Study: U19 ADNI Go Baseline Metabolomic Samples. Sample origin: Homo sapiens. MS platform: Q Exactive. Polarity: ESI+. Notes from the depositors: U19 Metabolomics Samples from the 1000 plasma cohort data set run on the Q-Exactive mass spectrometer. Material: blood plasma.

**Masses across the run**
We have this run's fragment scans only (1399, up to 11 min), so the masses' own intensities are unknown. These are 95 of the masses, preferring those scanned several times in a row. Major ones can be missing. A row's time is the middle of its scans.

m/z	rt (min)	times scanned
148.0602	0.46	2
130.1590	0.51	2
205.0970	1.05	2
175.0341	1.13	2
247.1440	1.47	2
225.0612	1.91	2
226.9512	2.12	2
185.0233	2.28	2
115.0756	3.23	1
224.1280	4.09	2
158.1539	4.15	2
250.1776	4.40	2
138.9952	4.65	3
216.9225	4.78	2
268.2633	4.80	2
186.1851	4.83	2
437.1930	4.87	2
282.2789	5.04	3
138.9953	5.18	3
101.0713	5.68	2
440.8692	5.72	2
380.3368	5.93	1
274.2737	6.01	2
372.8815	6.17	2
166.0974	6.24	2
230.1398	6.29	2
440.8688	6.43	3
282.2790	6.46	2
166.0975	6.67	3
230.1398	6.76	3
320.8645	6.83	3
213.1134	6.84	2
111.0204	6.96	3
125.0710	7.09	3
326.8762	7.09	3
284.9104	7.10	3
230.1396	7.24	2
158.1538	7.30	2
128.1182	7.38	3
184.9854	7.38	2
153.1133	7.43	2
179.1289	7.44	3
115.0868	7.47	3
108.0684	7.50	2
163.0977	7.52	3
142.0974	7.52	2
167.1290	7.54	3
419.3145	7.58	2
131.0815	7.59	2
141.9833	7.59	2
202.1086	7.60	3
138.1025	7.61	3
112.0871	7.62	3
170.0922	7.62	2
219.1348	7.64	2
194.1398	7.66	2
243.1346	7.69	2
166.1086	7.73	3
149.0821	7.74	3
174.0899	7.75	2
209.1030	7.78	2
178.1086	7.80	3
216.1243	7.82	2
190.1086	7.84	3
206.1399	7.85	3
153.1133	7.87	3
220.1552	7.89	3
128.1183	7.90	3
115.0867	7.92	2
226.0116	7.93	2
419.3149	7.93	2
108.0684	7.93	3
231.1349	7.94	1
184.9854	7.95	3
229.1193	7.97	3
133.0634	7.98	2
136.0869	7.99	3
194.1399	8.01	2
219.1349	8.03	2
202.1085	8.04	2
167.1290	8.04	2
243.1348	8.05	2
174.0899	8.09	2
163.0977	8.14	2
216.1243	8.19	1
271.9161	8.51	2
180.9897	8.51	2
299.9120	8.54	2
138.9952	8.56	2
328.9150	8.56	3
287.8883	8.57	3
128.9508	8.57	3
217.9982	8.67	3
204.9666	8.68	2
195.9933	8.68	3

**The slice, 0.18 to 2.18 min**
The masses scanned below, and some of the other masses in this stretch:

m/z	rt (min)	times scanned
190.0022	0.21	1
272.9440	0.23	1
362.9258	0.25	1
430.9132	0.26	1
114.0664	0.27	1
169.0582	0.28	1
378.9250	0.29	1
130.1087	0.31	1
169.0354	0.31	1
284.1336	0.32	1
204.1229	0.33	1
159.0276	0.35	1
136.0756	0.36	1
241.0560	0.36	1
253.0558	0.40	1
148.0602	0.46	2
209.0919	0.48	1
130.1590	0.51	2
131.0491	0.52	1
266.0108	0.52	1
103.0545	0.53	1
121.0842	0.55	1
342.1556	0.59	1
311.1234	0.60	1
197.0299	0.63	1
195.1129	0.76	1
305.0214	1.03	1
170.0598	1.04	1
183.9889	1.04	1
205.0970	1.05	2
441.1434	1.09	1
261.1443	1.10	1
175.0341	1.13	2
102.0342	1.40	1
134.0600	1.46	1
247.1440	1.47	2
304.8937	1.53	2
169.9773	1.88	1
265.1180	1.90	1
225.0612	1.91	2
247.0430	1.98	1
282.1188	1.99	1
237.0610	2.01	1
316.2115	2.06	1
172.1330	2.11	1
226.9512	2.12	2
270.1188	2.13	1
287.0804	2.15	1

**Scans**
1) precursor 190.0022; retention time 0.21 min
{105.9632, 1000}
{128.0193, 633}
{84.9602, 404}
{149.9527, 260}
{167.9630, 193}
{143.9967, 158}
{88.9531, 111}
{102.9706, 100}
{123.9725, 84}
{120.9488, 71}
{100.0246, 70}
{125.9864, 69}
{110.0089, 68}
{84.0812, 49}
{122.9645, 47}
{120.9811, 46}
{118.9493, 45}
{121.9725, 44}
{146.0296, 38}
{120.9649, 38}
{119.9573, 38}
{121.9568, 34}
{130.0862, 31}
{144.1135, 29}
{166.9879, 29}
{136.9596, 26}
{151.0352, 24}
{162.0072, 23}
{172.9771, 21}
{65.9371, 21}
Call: Reads as inorganic or metal-containing ion. Estimated probability 0.80.

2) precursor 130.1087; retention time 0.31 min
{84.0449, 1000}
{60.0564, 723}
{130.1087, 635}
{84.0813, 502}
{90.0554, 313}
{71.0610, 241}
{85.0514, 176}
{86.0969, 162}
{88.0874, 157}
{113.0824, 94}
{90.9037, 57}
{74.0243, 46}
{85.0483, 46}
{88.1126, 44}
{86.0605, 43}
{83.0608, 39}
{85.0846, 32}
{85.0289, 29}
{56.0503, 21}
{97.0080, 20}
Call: Ion C4H12N5+, likely [M+H]+ of C4H11N5; structure open.

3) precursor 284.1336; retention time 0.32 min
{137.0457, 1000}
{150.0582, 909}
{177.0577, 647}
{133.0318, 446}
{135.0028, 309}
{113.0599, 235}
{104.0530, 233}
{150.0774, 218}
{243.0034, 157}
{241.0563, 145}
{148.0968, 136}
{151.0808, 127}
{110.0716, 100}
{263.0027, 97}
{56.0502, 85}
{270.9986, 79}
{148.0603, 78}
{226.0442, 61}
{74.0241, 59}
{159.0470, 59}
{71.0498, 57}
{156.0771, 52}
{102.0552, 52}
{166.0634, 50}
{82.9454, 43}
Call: Low-mass fragments fit 156.0771 C6H10N3O2+, 150.0774 C6H8N5+, 148.0968 C6H14NO3+, 148.0603 C5H10NO4+, 137.0457 C5H5N4O+, 113.0599 C6H9O2+, 110.0716 C5H8N3+, 102.0552 C4H8NO2+, 74.0241 C2H4NO2+. Formula: undetermined. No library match.

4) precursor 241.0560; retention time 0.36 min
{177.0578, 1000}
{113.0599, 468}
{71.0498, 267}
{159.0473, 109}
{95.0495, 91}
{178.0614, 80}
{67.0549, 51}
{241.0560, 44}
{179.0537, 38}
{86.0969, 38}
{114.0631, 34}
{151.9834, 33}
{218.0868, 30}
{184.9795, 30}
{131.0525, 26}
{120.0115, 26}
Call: Tentative formulas, best first: C8H17O4S2+, score 0.58. Top candidate: [M+H]+ of C8H16O4S2. If C8H17O4S2+: peaks explained: 177.0578 C7H13O3S+, 159.0473 C7H11O2S+, 113.0599 C6H9O2+, 95.0495 C6H7O+, 71.0498 C4H7O+, 67.0549 C5H7+. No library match.

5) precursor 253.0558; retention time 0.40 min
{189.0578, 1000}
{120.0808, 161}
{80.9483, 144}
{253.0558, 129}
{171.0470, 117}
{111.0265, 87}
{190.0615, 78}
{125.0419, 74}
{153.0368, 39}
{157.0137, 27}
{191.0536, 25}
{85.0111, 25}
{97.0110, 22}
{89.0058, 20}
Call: Tentative formulas, best first: C9H17O4S2+, score 0.65. Top candidate: [M+H]+ of C9H16O4S2. If C9H17O4S2+: peaks explained: 189.0578 C8H13O3S+, 171.0470 C8H11O2S+, 125.0419 C7H9S+, 111.0265 C6H7S+. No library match.

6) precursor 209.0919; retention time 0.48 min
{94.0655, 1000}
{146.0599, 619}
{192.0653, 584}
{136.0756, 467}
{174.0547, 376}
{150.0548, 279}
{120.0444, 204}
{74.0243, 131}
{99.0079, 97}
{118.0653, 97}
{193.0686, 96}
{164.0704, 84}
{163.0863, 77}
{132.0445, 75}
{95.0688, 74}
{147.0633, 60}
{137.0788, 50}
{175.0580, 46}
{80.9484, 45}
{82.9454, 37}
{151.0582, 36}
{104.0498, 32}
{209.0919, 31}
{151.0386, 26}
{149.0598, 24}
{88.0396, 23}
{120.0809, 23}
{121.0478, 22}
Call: Level 2: Kynurenine | C10H12N2O3 | [M+H]+ | Nc1ccccc1C(=O)CC(N)C(=O)O. (Organooxygen compounds).
Assigned peaks: 209.0919: C10H13N2O3+ (precursor); 192.0653: C10H10NO3+ (NH3 lost); 174.0547: C10H8NO2+ (H2O + NH3 lost); 164.0704: C9H10NO2+ (CH3NO lost); 163.0863: C9H11N2O+ (CH2O2 lost); 150.0548: C8H8NO2+ (C2H5NO lost); 146.0599: C9H8NO+ (CH5NO2 lost); 136.0756: C8H10NO+ from *CC(=O)c1ccccc1N; 132.0445: C8H6NO+ (C2H7NO2 lost); 120.0444: C7H6NO+ from *C(=O)c1ccccc1N; 118.0653: C8H8N+ (C2H5NO3 lost); 104.0498: C7H6N+; 99.0079: C4H3O3+; 94.0655: C6H8N+ from *c1ccccc1N; 88.0396: C3H6NO2+; 74.0243: C2H4NO2+

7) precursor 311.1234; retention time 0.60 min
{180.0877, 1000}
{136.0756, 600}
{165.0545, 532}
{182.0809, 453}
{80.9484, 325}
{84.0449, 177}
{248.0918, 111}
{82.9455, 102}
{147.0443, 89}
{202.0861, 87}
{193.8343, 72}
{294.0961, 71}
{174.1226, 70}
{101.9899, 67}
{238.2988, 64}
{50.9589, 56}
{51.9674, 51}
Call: [M+H]+ of C14H18N2O6, probably Glutamyltyrosine, NC(CCC(=O)NC(Cc1ccc(O)cc1)C(=O)O)C(=O)O. Estimated probability 0.89. Class: Carboxylic acids and derivatives.
Assigned peaks: 248.0918: C13H14NO4+ (CH5NO2 lost); 202.0861: C12H12NO2+; 182.0809: C9H12NO3+ from *NC(Cc1ccc(O)cc1)C(=O)O; 165.0545: C9H9O3+ from *C(Cc1ccc(O)cc1)C(=O)O; 147.0443: C9H7O2+; 136.0756: C8H10NO+ tyrosine immonium; 84.0449: C4H6NO+
Structure candidates for C14H18N2O6 [M+H]+, most likely first: Glutamyltyrosine, NC(CCC(=O)NC(Cc1ccc(O)cc1)C(=O)O)C(=O)O (89%); other (11%)

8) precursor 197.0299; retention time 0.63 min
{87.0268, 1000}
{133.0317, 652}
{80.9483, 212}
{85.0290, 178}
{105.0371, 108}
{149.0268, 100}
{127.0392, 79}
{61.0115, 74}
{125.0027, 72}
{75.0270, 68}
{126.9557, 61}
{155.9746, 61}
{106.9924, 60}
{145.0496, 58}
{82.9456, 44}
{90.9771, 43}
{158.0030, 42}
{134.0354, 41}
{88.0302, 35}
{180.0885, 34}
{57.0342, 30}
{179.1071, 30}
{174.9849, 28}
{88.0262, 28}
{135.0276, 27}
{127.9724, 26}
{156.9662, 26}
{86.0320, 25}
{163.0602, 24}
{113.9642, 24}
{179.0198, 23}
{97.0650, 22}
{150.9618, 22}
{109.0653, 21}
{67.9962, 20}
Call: Ion C6H13O3S2+, likely [M+H]+ of C6H12O3S2; structure open. Estimated probability 0.85.
Assigned peaks: 149.0268: C5H9O3S+ (CH4S lost); 133.0317: C5H9O2S+ (CH4OS lost); 105.0371: C4H9OS+ (C2H4O2S lost); 87.0268: C4H7S+; 85.0290: C4H5O2+; 75.0270: C3H7S+; 61.0115: C2H5S+

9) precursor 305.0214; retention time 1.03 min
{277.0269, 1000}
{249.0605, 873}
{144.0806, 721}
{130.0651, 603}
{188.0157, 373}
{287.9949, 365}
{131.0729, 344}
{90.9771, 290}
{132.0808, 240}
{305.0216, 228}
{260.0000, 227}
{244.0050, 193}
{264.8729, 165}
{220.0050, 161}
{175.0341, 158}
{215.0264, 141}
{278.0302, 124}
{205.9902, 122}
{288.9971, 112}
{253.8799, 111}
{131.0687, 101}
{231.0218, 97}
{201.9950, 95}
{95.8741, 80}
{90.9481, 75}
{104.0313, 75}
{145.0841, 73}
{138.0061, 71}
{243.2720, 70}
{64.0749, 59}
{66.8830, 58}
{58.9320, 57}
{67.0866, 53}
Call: Likely iron adduct ion: FeC12H13N2O4+. This scan alone may not settle the call. Estimated probability 0.69.

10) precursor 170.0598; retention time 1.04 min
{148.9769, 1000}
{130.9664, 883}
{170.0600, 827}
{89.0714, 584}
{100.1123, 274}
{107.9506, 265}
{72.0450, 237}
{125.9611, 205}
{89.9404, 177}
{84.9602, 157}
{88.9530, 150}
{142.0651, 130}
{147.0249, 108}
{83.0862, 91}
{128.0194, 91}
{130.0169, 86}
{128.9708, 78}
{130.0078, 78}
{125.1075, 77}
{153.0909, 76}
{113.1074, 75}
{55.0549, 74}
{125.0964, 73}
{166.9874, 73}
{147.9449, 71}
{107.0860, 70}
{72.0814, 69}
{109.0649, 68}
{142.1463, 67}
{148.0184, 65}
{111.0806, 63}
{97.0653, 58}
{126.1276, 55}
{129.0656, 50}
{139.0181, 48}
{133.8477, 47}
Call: The ion is C11H8NO+. This ion alone may not settle the call. Much of the strong signal is not assigned to this ion.

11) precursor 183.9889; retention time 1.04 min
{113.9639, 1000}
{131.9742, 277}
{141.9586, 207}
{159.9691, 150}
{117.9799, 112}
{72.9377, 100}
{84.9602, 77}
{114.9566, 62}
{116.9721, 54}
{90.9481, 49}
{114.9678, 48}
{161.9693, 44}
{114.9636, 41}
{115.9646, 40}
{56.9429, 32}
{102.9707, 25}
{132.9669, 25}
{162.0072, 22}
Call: Reads as inorganic or metal-containing ion. Estimated probability 0.80.

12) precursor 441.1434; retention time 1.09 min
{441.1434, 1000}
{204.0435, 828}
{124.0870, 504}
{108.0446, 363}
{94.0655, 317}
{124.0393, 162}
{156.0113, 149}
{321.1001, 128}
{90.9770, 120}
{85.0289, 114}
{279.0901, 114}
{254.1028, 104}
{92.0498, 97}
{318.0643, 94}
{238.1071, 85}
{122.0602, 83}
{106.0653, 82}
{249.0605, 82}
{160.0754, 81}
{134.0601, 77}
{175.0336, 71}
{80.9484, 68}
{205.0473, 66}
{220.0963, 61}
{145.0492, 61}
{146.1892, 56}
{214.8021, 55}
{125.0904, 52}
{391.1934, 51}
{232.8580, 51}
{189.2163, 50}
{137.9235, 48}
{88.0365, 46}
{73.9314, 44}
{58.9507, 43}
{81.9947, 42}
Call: [M+H]+ of C18H24N4O7S, probably Cc1cc(C)nc(NS(=O)(=O)c2ccc(NC3OC(CO)C(O)C(O)C3O)cc2)n1. Estimated probability 0.70. Class: Benzene and substituted derivatives.
Assigned peaks: 441.1434: C18H25N4O7S+ (precursor); 321.1001: C13H21O7S+; 318.0643: C12H16NO7S+ from *S(=O)(=O)c1ccc(NC2OC(CO)C(O)C(O)C2O)cc1; 254.1028: C12H16NO5+ from *c1ccc(NC2OC(CO)C(O)C(O)C2O)cc1; 238.1071: C12H16NO4+; 220.0963: C12H14NO3+; 160.0754: C10H10NO+; 156.0113: C6H6NO2S+; 145.0492: C6H9O4+; 134.0601: C8H8NO+; 124.0870: C6H10N3+ from *Nc1nc(C)cc(C)n1; 124.0393: C6H6NO2+; 122.0602: C7H8NO+; 108.0446: C6H6NO+; 106.0653: C7H8N+; 94.0655: C6H8N+; 92.0498: C6H6N+; 85.0289: C4H5O2+
Structure candidates for C18H24N4O7S [M+H]+, most likely first: Cc1cc(C)nc(NS(=O)(=O)c2ccc(NC3OC(CO)C(O)C(O)C3O)cc2)n1 (70%); other (30%)

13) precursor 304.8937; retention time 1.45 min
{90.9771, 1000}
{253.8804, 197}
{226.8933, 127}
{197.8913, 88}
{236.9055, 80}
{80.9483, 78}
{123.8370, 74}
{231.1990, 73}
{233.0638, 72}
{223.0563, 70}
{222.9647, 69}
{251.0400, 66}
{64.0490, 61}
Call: Reads as inorganic or metal-containing ion. Estimated probability 0.80.

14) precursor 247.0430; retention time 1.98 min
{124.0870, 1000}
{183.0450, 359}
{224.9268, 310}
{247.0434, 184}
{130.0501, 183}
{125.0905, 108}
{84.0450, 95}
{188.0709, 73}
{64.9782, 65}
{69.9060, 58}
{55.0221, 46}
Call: Ion formula probably C8H16NaO3S2+. This ion alone may not settle the call.

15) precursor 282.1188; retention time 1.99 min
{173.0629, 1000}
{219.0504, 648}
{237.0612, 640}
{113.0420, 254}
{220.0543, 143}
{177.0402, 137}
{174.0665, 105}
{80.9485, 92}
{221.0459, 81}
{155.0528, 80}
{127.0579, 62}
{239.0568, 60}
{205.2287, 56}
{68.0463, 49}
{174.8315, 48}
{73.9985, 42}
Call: Neutral losses: C2H7N to 237.0612. Tentative formulas, best first: C11H24NO3S2+, score 0.09. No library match.

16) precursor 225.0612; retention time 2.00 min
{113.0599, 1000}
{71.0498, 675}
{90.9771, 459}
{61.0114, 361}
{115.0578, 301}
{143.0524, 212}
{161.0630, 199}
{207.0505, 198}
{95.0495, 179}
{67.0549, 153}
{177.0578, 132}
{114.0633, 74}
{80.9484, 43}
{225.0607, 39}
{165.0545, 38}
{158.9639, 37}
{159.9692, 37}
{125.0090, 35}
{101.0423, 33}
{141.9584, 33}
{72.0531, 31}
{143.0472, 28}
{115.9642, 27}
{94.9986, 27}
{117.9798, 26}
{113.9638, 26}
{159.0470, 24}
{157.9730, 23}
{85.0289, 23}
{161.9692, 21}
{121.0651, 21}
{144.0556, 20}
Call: Ion C8H17O3S2+, likely [M+H]+ of C8H16O3S2; structure open. Estimated probability 0.73.
Assigned peaks: 225.0607: C8H17O3S2+ (precursor); 207.0505: C8H15O2S2+ (H2O lost); 177.0578: C7H13O3S+ (CH4S lost); 161.0630: C7H13O2S+ (CH4OS lost); 143.0524: C7H11OS+; 115.0578: C6H11S+; 113.0599: C6H9O2+; 95.0495: C6H7O+; 71.0498: C4H7O+; 67.0549: C5H7+; 61.0114: C2H5S+

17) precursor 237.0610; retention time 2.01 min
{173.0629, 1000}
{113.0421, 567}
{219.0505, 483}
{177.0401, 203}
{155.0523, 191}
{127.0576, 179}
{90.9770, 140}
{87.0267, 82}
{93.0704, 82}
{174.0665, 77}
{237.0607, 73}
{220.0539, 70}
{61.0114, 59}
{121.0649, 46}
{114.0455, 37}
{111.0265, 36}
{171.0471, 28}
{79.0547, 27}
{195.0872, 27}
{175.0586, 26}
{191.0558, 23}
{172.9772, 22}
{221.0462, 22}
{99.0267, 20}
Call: Neutral losses: H2O to 219.0505, C2H4O2 to 177.0401. Tentative formulas, best first: C9H17O3S2+, score 0.82. Top candidate: [M+H]+ of C9H16O3S2. If C9H17O3S2+: fragments: 219.0505 C9H15O2S2+, 177.0401 C7H13OS2+, 173.0629 C8H13O2S+, 155.0523 C8H11OS+, 127.0576 C7H11S+, 121.0649 C8H9O+, 113.0421 C6H9S+, 93.0704 C7H9+, 87.0267 C4H7S+, 61.0114 C2H5S+. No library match.

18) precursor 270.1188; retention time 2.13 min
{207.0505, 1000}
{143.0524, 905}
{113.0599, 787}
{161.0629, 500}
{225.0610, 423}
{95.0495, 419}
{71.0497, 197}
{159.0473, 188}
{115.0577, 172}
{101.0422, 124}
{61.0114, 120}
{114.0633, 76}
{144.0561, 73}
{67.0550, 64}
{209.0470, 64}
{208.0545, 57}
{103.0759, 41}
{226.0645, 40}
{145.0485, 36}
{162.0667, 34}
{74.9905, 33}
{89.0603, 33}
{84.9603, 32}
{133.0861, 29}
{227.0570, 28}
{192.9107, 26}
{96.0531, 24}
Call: Neutral losses: C2H7N to 225.0610. Tentative formulas, best first: C10H24NO3S2+, score 0.11. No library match.

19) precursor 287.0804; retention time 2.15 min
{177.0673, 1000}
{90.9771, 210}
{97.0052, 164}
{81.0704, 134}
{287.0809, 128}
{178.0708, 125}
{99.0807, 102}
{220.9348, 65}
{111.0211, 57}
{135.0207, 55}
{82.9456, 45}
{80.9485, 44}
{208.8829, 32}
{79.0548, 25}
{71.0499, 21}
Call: [M+H]+ of C9H20O6P2, probably CCC1(COP(C)(=O)OC)COP(C)(=O)OC1. Estimated probability 0.76. Class: Organooxygen compounds.
Assigned peaks: 287.0809: C9H21O6P2+ (precursor); 177.0673: C7H14O3P+ from *CC1(CC)COP(C)(=O)OC1; 135.0207: C4H8O3P+; 111.0211: C2H8O3P+; 99.0807: C6H11O+; 97.0052: CH6O3P+; 81.0704: C6H9+
Structure candidates for C9H20O6P2 [M+H]+, most likely first: CCC1(COP(C)(=O)OC)COP(C)(=O)OC1 (76%); other (24%)

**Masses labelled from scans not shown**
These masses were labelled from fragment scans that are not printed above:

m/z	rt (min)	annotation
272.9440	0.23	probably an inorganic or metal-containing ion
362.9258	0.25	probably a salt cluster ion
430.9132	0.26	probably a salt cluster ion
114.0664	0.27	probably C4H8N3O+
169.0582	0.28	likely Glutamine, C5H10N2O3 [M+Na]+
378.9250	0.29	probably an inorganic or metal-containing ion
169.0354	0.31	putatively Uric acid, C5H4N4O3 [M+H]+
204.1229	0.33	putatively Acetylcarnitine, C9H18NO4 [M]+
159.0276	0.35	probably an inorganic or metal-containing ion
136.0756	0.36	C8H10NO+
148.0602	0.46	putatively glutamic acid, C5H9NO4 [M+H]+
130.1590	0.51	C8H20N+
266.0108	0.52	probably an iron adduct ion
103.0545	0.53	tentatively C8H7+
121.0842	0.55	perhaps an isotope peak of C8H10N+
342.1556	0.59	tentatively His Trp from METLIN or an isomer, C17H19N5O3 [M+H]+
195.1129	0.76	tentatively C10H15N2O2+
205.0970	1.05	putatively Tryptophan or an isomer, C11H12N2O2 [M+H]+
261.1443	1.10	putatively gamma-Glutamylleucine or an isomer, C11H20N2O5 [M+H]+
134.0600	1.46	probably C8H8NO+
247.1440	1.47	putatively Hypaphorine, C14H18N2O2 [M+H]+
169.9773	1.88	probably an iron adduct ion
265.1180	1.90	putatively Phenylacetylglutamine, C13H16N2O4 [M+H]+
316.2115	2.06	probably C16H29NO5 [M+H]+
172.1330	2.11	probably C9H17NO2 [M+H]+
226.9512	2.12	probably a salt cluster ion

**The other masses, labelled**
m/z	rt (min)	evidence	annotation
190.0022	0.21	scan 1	probably an inorganic or metal-containing ion
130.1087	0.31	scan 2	probably C4H11N5 [M+H]+
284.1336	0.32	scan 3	unlabelled
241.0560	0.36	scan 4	unlabelled
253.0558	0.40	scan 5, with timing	probably [M+2Na-H]+ of the molecule that gives 209.0919 (putatively Kynurenine)
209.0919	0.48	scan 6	putatively Kynurenine, C10H12N2O3 [M+H]+
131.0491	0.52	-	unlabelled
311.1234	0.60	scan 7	likely Glutamyltyrosine, C14H18N2O6 [M+H]+
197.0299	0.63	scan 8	probably C6H12O3S2 [M+H]+
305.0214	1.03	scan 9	probably an iron adduct ion
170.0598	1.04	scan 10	probably C11H8NO+ (the spectrum may be mixed)
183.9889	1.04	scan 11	probably an inorganic or metal-containing ion
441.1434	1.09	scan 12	likely Cc1cc(C)nc(NS(=O)(=O)c2ccc(NC3OC(CO)C(O)C(O)C3O)cc2)n1, C18H24N4O7S [M+H]+
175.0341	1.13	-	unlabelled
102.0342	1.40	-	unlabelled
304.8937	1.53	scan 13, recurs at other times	probably an inorganic or metal-containing ion (perhaps background, or a peak's tail)
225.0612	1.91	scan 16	probably C8H16O3S2 [M+H]+
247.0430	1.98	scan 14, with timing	probably [M+Na]+ of the molecule that gives 225.0612 (C8H16O3S2)
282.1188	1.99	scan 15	unlabelled
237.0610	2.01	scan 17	unlabelled
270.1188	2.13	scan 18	unlabelled
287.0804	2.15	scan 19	likely CCC1(COP(C)(=O)OC)COP(C)(=O)OC1, C9H20O6P2 [M+H]+, usually a lab contaminant

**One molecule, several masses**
- At 0.48 min, 2 masses probably come from one molecule, putatively Kynurenine (C10H12N2O3): 209.0919 [M+H]+ and 253.0558 [M+2Na-H]+.
- At 1.91 min, 2 masses probably come from one molecule, C8H16O3S2: 225.0612 [M+H]+ and 247.0430 [M+Na]+.